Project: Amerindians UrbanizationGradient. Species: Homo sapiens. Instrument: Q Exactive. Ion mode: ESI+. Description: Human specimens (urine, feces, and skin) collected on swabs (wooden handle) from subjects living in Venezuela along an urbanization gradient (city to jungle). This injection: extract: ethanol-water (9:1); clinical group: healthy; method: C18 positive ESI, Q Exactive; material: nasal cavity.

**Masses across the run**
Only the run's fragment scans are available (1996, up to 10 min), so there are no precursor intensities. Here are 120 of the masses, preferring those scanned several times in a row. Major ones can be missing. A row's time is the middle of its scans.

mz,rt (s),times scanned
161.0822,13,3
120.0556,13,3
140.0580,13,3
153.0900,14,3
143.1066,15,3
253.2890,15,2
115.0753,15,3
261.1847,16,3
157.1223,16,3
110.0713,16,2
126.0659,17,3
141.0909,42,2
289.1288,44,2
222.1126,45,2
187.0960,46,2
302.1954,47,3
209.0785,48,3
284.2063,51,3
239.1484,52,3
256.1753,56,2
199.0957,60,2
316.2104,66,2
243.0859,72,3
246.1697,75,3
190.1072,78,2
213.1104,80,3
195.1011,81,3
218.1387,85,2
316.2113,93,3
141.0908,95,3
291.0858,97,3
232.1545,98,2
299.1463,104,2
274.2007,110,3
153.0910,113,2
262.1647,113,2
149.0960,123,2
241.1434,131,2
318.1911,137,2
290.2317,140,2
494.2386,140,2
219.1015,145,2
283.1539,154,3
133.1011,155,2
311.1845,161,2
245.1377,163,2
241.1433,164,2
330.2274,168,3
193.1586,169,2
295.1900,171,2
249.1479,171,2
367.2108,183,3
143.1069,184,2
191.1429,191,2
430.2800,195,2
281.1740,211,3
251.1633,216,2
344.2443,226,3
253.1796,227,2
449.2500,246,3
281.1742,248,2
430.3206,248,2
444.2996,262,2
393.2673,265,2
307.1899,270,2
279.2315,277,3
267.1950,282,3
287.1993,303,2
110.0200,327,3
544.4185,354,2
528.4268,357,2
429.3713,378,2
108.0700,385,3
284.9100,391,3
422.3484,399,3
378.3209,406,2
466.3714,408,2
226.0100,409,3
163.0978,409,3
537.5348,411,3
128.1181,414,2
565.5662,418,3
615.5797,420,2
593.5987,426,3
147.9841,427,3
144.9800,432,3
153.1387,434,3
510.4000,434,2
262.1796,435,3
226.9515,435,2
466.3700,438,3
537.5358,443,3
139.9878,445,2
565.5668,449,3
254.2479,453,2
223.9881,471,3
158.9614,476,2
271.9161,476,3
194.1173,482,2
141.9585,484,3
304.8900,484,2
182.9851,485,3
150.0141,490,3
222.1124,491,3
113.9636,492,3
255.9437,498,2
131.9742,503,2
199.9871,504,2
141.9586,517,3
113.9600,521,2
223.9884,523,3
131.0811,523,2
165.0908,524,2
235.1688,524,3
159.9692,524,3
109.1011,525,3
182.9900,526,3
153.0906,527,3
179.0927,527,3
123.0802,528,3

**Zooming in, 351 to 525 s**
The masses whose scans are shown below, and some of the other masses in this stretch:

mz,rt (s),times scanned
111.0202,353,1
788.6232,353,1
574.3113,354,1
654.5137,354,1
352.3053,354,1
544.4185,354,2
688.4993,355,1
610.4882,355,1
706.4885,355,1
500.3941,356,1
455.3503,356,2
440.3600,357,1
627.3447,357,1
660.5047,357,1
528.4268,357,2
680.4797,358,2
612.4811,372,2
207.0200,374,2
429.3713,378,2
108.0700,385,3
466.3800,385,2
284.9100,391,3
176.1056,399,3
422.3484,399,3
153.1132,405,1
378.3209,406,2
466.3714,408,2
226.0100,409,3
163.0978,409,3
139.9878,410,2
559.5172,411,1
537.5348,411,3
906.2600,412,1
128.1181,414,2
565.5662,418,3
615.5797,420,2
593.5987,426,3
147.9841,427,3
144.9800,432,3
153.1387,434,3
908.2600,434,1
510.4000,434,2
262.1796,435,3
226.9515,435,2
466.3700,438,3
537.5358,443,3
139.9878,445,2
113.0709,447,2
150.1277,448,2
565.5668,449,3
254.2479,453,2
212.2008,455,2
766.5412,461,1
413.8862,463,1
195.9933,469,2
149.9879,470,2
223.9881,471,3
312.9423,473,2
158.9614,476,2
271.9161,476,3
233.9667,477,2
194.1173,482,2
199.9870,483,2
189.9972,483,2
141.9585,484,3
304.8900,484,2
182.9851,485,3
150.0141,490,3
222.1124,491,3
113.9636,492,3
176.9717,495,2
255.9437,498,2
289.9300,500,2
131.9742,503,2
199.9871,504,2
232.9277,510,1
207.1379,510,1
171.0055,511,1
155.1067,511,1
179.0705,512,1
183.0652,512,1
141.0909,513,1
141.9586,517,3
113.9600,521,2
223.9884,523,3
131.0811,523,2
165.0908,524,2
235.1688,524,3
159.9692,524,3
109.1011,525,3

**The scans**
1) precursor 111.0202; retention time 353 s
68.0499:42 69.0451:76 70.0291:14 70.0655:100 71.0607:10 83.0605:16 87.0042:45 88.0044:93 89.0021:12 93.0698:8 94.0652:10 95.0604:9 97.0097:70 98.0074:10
Unassigned.

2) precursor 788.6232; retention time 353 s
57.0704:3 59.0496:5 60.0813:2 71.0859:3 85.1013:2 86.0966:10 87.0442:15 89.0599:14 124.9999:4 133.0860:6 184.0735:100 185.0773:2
By mass alone: 89.0599 C4H9O2+, 87.0442 C4H7O2+, 86.0966 C5H12N+, 59.0496 C3H7O+.

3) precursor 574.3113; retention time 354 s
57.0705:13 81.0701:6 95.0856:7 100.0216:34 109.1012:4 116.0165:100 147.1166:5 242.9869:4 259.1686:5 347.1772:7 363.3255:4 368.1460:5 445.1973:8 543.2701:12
Best ion formula, uncertain: C26H50NNaO9P+. The call may need more than this one scan. Some main peaks are unassigned, so the spectrum may be mixed.

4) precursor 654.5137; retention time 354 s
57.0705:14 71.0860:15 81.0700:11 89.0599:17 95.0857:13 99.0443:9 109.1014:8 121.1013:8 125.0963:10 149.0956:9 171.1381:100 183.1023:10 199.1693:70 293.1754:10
Likely formula C34H68O10 ([M+NH4]+, ion C34H72NO10+). A better scan would help confirm this.
Candidates for C34H68O10 [M+NH4]+, with the chance of each: 35% CCCCCCCCCCCCCCCCCC(=O)OCCOCCOCCOCCOCCOCCOCCOCCO; 65% other
Fragment ions: 293.1754 = C17H25O4+; 199.1693 = C12H23O2+; 183.1023 = C10H15O3+; 171.1381 = C10H19O2+; 149.0956 = C10H13O+; 109.1014 = C8H13+; 99.0443 = C5H7O2+; 95.0857 = C7H11+; 81.0700 = C6H9+; 71.0860 = C5H11+; 57.0705 = C4H9+

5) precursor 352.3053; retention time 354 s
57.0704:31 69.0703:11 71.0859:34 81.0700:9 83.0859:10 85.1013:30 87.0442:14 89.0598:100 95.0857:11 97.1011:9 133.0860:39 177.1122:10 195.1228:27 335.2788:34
[M+NH4]+ of C18H38O5; a weak lead is 2-[2-[2-(2-decoxyethoxy)ethoxy]ethoxy]ethanol, CCCCCCCCCCOCCOCCOCCOCCO or something close to it. Class: Organooxygen compounds.
Candidates for C18H38O5 [M+NH4]+, with the chance of each: 34% 2-[2-[2-(2-decoxyethoxy)ethoxy]ethoxy]ethanol, CCCCCCCCCCOCCOCCOCCOCCO; 8% 2-[2-[2-[2-(8-methylnonoxy)ethoxy]ethoxy]ethoxy]ethanol, CC(C)CCCCCCCOCCOCCOCCOCCO; 58% other
Fragment ions: 335.2788 = C18H39O5+ (NH3 lost); 195.1228 = C8H19O5+; 97.1011 = C7H13+; 95.0857 = C7H11+; 87.0442 = C4H7O2+; 85.1013 = C6H13+; 83.0859 = C6H11+; 81.0700 = C6H9+; 71.0859 = C5H11+; 69.0703 = C5H9+; 57.0704 = C4H9+

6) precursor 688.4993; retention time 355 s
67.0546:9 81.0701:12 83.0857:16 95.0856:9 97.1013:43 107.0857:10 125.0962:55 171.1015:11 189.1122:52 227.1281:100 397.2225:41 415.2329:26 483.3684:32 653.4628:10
Best ion formula, uncertain: C37H70NO10+.
Fragment ions: 653.4628 = C37H65O9+ (H2O + NH3 lost); 483.3684 = C28H51O6+; 415.2329 = C21H35O8+; 227.1281 = C12H19O4+; 189.1122 = C9H17O4+; 171.1015 = C9H15O3+; 107.0857 = C8H11+; 97.1013 = C7H13+; 95.0856 = C7H11+; 83.0857 = C6H11+; 81.0701 = C6H9+; 67.0546 = C5H7+

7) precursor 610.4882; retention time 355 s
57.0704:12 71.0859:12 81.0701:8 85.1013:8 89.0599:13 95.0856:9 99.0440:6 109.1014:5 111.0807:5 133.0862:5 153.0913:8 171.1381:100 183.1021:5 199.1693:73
Best ion formula, uncertain: C32H68NO9+.
Candidates for C32H64O9 [M+NH4]+, with the chance of each: 29% CCCCCCCCCC(=O)OCCOCCOCCOCCOCCOCCOCCOCCCCCCCC; 18% CCCCCCCCCCOCCOCCOCCOCCOCCOCCOCCOC(=O)CCCCCCC; 53% other
Fragment ions: 199.1693 = C12H23O2+; 183.1021 = C10H15O3+; 171.1381 = C10H19O2+; 153.0913 = C9H13O2+; 111.0807 = C7H11O+; 109.1014 = C8H13+; 99.0440 = C5H7O2+; 95.0856 = C7H11+; 85.1013 = C6H13+; 81.0701 = C6H9+; 71.0859 = C5H11+; 57.0704 = C4H9+

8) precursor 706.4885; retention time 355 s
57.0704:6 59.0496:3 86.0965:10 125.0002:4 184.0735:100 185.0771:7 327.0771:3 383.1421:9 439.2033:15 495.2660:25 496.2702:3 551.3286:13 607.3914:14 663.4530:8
By mass alone: 86.0965 C5H12N+, 57.0704 C4H9+. Ranked ion formulas (unconfirmed): C37H74NO7P2+, score 0.10.

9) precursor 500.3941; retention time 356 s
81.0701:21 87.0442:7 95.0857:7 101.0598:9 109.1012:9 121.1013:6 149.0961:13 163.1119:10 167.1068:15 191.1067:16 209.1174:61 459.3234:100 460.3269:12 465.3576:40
Likely formula C28H50O6 ([M+NH4]+, ion C28H54NO6+).
Fragment ions: 465.3576 = C28H49O5+ (H2O + NH3 lost); 209.1174 = C12H17O3+; 191.1067 = C12H15O2+; 167.1068 = C10H15O2+; 163.1119 = C11H15O+; 149.0961 = C10H13O+; 109.1012 = C8H13+; 101.0598 = C5H9O2+; 95.0857 = C7H11+; 87.0442 = C4H7O2+; 81.0701 = C6H9+

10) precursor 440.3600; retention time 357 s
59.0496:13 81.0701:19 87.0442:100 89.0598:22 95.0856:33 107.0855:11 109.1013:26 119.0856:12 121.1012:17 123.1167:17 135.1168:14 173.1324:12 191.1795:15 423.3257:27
Best ion formula, uncertain: C22H50NO7+. The call may need more than this one scan.
Candidates for C22H46O7 [M+NH4]+, with the chance of each: 23% CCCCCCCCCCOCCOCCOCCOCCOCCOCCO; 77% other
Fragment ions: 191.1795 = C14H23+; 173.1324 = C13H17+; 135.1168 = C10H15+; 123.1167 = C9H15+; 119.0856 = C9H11+; 109.1013 = C8H13+; 107.0855 = C8H11+; 95.0856 = C7H11+; 89.0598 = C4H9O2+; 87.0442 = C4H7O2+; 81.0701 = C6H9+; 59.0496 = C3H7O+

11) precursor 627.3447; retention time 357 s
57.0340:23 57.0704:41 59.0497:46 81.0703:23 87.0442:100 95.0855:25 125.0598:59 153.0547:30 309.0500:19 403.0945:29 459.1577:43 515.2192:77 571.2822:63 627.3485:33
Likely formula C36H51O7P ([M+H]+, ion C36H52O7P+). A better scan would help confirm this.
Fragment ions: 627.3485 = precursor; 571.2822 = C32H44O7P+ (C4H8 lost); 515.2192 = C28H36O7P+; 459.1577 = C24H28O7P+; 403.0945 = C20H20O7P+; 153.0547 = C8H9O3+; 125.0598 = C7H9O2+; 95.0855 = C7H11+; 87.0442 = C4H7O2+; 81.0703 = C6H9+; 59.0497 = C3H7O+; 57.0704 = C4H9+; 57.0340 = C3H5O+

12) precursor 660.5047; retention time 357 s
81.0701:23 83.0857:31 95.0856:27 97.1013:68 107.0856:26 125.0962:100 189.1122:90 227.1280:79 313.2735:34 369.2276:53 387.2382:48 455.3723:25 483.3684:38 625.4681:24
Best ion formula, uncertain: C36H70NO9+.
Fragment ions: 625.4681 = C36H65O8+ (H2O + NH3 lost); 483.3684 = C28H51O6+; 455.3723 = C27H51O5+; 387.2382 = C20H35O7+; 313.2735 = C19H37O3+; 227.1280 = C12H19O4+; 189.1122 = C9H17O4+; 107.0856 = C8H11+; 97.1013 = C7H13+; 95.0856 = C7H11+; 83.0857 = C6H11+; 81.0701 = C6H9+

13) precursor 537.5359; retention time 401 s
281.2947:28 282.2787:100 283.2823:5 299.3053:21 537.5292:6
[M+H]+ of C34H68N2O2; a weak lead is N-[2-(hexadecanoylamino)ethyl]hexadecanamide, CCCCCCCCCCCCCCCC(=O)NCCNC(=O)CCCCCCCCCCCCCCC or something close to it. Class: Fatty Acyls.
Fragment ions: 299.3053 = C18H39N2O+; 282.2787 = C18H36NO+; 281.2947 = C18H37N2+

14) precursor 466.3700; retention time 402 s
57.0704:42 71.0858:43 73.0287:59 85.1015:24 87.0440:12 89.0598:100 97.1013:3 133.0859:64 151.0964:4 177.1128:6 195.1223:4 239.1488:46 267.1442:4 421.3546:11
By mass alone: 89.0598 C4H9O2+, 87.0440 C4H7O2+, 85.1015 C6H13+, 73.0287 C3H5O2+, 71.0858 C5H11+, 57.0704 C4H9+.

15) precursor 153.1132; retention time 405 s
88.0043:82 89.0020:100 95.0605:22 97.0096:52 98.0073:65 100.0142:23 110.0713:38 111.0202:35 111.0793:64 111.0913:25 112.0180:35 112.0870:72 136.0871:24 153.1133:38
Best ion formula, uncertain: C7H13N4+. Some main peaks are unassigned, so the spectrum may be mixed.

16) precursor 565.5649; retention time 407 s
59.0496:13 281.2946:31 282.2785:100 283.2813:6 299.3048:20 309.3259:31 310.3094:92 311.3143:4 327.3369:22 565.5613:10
Likely N-[2-(hexadecanoylamino)ethyl]octadecanamide, CCCCCCCCCCCCCCCCCC(=O)NCCNC(=O)CCCCCCCCCCCCCCC or a close isomer (C36H72N2O2, [M+H]+). Class: Fatty Acyls.
Fragment ions: 565.5613 = precursor; 327.3369 = C20H43N2O+; 310.3094 = C20H40NO+; 309.3259 = C20H41N2+; 299.3048 = C18H39N2O+; 282.2785 = C18H36NO+; 281.2946 = C18H37N2+; 59.0496 = C3H7O+

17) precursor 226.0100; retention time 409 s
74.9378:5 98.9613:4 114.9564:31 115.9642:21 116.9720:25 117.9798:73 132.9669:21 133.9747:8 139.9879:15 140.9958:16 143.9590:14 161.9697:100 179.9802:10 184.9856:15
Reads as inorganic or metal-containing ion.

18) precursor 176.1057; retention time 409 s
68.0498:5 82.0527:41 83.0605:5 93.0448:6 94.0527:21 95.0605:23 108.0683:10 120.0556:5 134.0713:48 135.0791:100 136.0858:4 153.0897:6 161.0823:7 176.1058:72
Best ion formula, uncertain: C9H15NNaO+. Another ion of the same compound would help confirm this.
Fragment ions: 176.1058 = precursor; 68.0498 = C4H6N+

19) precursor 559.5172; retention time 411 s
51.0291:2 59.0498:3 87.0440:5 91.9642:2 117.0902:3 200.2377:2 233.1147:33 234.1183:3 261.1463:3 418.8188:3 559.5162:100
Comes out with scan 13, and the two masses fit one molecule, C34H68N2O2, as [M+H]+ there and [M+Na]+ here. So this ion is probably C34H68N2NaO2+.

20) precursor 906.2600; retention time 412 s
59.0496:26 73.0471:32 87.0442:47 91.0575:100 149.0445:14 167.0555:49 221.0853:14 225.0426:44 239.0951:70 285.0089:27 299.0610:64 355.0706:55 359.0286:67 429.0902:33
Reads as siloxane background ion.

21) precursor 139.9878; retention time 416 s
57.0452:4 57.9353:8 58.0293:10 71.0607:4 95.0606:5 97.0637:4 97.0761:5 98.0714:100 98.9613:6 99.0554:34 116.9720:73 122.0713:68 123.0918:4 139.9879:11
Reads as inorganic or metal-containing ion. A better scan would help confirm this.

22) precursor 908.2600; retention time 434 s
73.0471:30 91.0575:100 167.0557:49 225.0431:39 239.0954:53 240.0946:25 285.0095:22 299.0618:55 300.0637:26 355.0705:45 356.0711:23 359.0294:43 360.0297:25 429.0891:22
Reads as siloxane background ion.

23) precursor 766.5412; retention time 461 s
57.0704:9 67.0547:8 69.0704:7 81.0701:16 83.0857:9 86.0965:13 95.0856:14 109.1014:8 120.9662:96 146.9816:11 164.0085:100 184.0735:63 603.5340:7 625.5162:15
By mass alone: 109.1014 C8H13+, 95.0856 C7H11+, 86.0965 C5H12N+, 83.0857 C6H11+, 81.0701 C6H9+, 69.0704 C5H9+, 67.0547 C5H7+, 57.0704 C4H9+.

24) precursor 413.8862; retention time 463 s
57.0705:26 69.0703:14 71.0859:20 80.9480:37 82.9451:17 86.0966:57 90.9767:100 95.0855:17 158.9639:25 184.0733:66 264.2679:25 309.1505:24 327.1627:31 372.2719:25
By mass alone: 95.0855 C7H11+, 86.0966 C5H12N+, 71.0859 C5H11+, 69.0703 C5H9+, 57.0705 C4H9+.

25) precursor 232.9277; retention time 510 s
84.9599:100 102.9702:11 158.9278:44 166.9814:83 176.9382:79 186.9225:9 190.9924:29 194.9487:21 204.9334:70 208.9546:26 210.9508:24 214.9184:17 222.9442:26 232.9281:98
Reads as inorganic or metal-containing ion.

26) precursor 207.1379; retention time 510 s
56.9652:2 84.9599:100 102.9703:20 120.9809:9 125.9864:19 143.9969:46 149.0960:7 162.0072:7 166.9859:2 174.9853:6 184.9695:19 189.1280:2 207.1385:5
Composition C13H19O2+; not identified further. A better scan would help confirm this. Some main peaks are unassigned, so the spectrum may be mixed.

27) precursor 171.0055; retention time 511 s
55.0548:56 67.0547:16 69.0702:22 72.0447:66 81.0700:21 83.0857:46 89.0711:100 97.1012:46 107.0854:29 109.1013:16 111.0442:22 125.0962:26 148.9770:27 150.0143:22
Reads as inorganic or metal-containing ion. A better scan would help confirm this.

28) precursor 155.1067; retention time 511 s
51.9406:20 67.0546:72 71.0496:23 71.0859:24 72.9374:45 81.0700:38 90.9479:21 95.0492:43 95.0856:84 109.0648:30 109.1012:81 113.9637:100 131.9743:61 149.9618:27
Composition C9H15O2+; not identified further.
Candidates, with the chance of each: 5% 5-pentyl-3H-furan-2-one, CCCCCC1=CCC(=O)O1 as [M+H]+; 5% 4-oxononanoic acid, CCCCCC(=O)CCC(=O)O as [M+H-H2O]+; 90% other
Fragment ions: 109.1012 = C8H13+ (CH2O2 lost); 109.0648 = C7H9O+ (C2H6O lost); 95.0856 = C7H11+ (C2H4O2 lost); 95.0492 = C6H7O+ (C3H8O lost); 81.0700 = C6H9+ (C3H6O2 lost); 71.0859 = C5H11+ (C4H4O2 lost); 71.0496 = C4H7O+ (C5H8O lost); 67.0546 = C5H7+ (C4H8O2 lost)

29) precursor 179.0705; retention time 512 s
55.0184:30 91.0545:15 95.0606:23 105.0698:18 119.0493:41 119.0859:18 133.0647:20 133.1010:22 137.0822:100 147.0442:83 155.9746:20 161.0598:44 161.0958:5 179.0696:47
Composition C10H11O3+; not identified further.
Fragment ions: 179.0696 = precursor; 161.0598 = C10H9O2+ (H2O lost); 147.0442 = C9H7O2+ (CH4O lost); 133.0647 = C9H9O+ (CH2O2 lost); 119.0493 = C8H7O+ (C2H4O2 lost); 105.0698 = C8H9+ (C2H2O3 lost); 91.0545 = C7H7+ (C3H4O3 lost); 55.0184 = C3H3O+

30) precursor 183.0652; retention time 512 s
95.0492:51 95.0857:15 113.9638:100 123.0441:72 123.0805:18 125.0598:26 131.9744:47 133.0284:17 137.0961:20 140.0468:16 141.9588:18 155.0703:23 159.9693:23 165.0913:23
Likely formula C9H10O4 ([M+H]+, ion C9H11O4+).
Candidates for C9H10O4 [M+H]+, with the chance of each: 39% Syringaldehyde, COc1cc(C=O)cc(OC)c1O; 61% other
Fragment ions: 155.0703 = C8H11O3+ (CO lost); 140.0468 = C7H8O3+•; 133.0284 = C8H5O2+; 125.0598 = C7H9O2+ (C2H2O2 lost); 123.0441 = C7H7O2+ (C2H4O2 lost); 95.0857 = C7H11+ (C2O4 lost); 95.0492 = C6H7O+ (C3H4O3 lost)

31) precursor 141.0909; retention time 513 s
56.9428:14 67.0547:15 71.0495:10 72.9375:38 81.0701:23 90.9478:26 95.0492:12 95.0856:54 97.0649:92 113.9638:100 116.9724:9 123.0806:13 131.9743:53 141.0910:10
Composition C8H13O2+; not identified further. Some main peaks are unassigned, so the spectrum may be mixed.

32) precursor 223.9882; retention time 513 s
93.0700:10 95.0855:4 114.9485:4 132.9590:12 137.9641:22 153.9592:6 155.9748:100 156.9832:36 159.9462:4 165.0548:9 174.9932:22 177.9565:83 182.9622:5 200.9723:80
Reads as inorganic or metal-containing ion.

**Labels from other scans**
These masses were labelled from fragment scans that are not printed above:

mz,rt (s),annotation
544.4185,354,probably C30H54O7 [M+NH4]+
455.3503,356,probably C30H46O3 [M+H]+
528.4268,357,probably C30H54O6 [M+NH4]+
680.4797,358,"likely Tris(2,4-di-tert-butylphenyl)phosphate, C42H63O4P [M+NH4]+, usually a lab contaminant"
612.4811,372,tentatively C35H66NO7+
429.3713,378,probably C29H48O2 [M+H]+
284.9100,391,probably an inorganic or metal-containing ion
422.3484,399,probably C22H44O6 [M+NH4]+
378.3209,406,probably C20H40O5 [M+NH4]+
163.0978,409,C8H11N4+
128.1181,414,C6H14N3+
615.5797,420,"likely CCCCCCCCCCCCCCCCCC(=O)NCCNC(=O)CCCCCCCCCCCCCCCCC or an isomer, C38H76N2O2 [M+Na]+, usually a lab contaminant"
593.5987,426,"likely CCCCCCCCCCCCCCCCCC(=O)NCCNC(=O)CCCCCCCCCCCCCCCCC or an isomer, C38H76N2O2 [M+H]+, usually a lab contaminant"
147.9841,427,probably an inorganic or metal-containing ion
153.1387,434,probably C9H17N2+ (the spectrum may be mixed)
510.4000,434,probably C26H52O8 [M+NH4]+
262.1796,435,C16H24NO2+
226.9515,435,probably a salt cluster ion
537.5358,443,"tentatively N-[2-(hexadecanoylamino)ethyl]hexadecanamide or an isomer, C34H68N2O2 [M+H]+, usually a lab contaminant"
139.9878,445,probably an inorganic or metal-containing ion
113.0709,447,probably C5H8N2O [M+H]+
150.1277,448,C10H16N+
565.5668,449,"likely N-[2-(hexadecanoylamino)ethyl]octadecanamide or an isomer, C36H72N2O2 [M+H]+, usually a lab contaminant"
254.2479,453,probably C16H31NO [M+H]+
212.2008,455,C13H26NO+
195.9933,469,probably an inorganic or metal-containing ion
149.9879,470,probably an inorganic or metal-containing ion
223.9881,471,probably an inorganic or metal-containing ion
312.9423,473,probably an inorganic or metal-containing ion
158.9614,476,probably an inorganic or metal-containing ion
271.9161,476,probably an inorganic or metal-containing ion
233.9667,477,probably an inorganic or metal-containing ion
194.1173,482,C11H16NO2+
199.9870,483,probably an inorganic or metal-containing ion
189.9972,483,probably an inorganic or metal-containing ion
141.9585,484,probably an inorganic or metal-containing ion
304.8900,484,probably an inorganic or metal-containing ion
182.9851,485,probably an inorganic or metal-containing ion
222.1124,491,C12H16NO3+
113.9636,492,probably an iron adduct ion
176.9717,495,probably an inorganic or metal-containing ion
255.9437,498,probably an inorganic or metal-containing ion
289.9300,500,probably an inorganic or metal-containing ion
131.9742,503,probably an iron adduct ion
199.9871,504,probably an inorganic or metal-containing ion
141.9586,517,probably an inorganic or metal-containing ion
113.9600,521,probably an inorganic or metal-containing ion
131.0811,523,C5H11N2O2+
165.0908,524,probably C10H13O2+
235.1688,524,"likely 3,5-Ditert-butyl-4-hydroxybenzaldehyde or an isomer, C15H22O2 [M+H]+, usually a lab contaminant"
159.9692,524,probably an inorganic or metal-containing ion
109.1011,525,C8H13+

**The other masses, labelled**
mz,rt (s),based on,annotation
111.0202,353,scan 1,unlabelled
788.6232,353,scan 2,unlabelled
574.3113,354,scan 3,tentatively C26H50NNaO9P+ (the spectrum may be mixed)
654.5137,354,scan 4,probably C34H68O10 [M+NH4]+
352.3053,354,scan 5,"tentatively 2-[2-[2-(2-decoxyethoxy)ethoxy]ethoxy]ethanol or an isomer, C18H38O5 [M+NH4]+, usually a lab contaminant"
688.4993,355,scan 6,tentatively C37H70NO10+
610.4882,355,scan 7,tentatively C32H68NO9+
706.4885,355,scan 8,unlabelled
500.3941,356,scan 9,probably C28H50O6 [M+NH4]+
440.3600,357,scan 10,tentatively C22H50NO7+
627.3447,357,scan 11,probably C36H51O7P [M+H]+
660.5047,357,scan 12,tentatively C36H70NO9+
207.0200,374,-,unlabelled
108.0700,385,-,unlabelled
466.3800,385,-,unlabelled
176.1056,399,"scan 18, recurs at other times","tentatively C9H15NNaO+ (perhaps background, or a peak's tail)"
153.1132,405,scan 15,tentatively C7H13N4+ (the spectrum may be mixed)
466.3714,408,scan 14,unlabelled
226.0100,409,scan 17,probably an inorganic or metal-containing ion
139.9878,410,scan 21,probably an inorganic or metal-containing ion
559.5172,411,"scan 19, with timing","probably [M+Na]+ of the molecule that gives 537.5348 (tentatively N-[2-(hexadecanoylamino)ethyl]hexadecanamide or an isomer), usually a lab contaminant"
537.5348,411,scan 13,"tentatively N-[2-(hexadecanoylamino)ethyl]hexadecanamide or an isomer, C34H68N2O2 [M+H]+, usually a lab contaminant"
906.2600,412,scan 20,probably a siloxane background ion
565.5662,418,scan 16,"likely N-[2-(hexadecanoylamino)ethyl]octadecanamide or an isomer, C36H72N2O2 [M+H]+, usually a lab contaminant"
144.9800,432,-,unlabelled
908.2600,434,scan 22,probably a siloxane background ion
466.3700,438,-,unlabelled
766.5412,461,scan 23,unlabelled
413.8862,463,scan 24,unlabelled
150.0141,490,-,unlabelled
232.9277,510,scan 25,probably an inorganic or metal-containing ion
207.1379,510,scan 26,probably C13H19O2+ (the spectrum may be mixed)
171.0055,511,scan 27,probably an inorganic or metal-containing ion
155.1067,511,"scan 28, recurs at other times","C9H15O2+ (perhaps background, or a peak's tail)"
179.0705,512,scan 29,C10H11O3+
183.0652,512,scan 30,probably C9H10O4 [M+H]+
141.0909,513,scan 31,probably C8H13O2+ (the spectrum may be mixed)
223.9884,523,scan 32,probably an inorganic or metal-containing ion

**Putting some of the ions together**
- At 411 s, 2 masses probably come from one molecule, tentatively N-[2-(hexadecanoylamino)ethyl]hexadecanamide or an isomer (C34H68N2O2), usually a lab contaminant: 537.5348 [M+H]+ and 559.5172 [M+Na]+.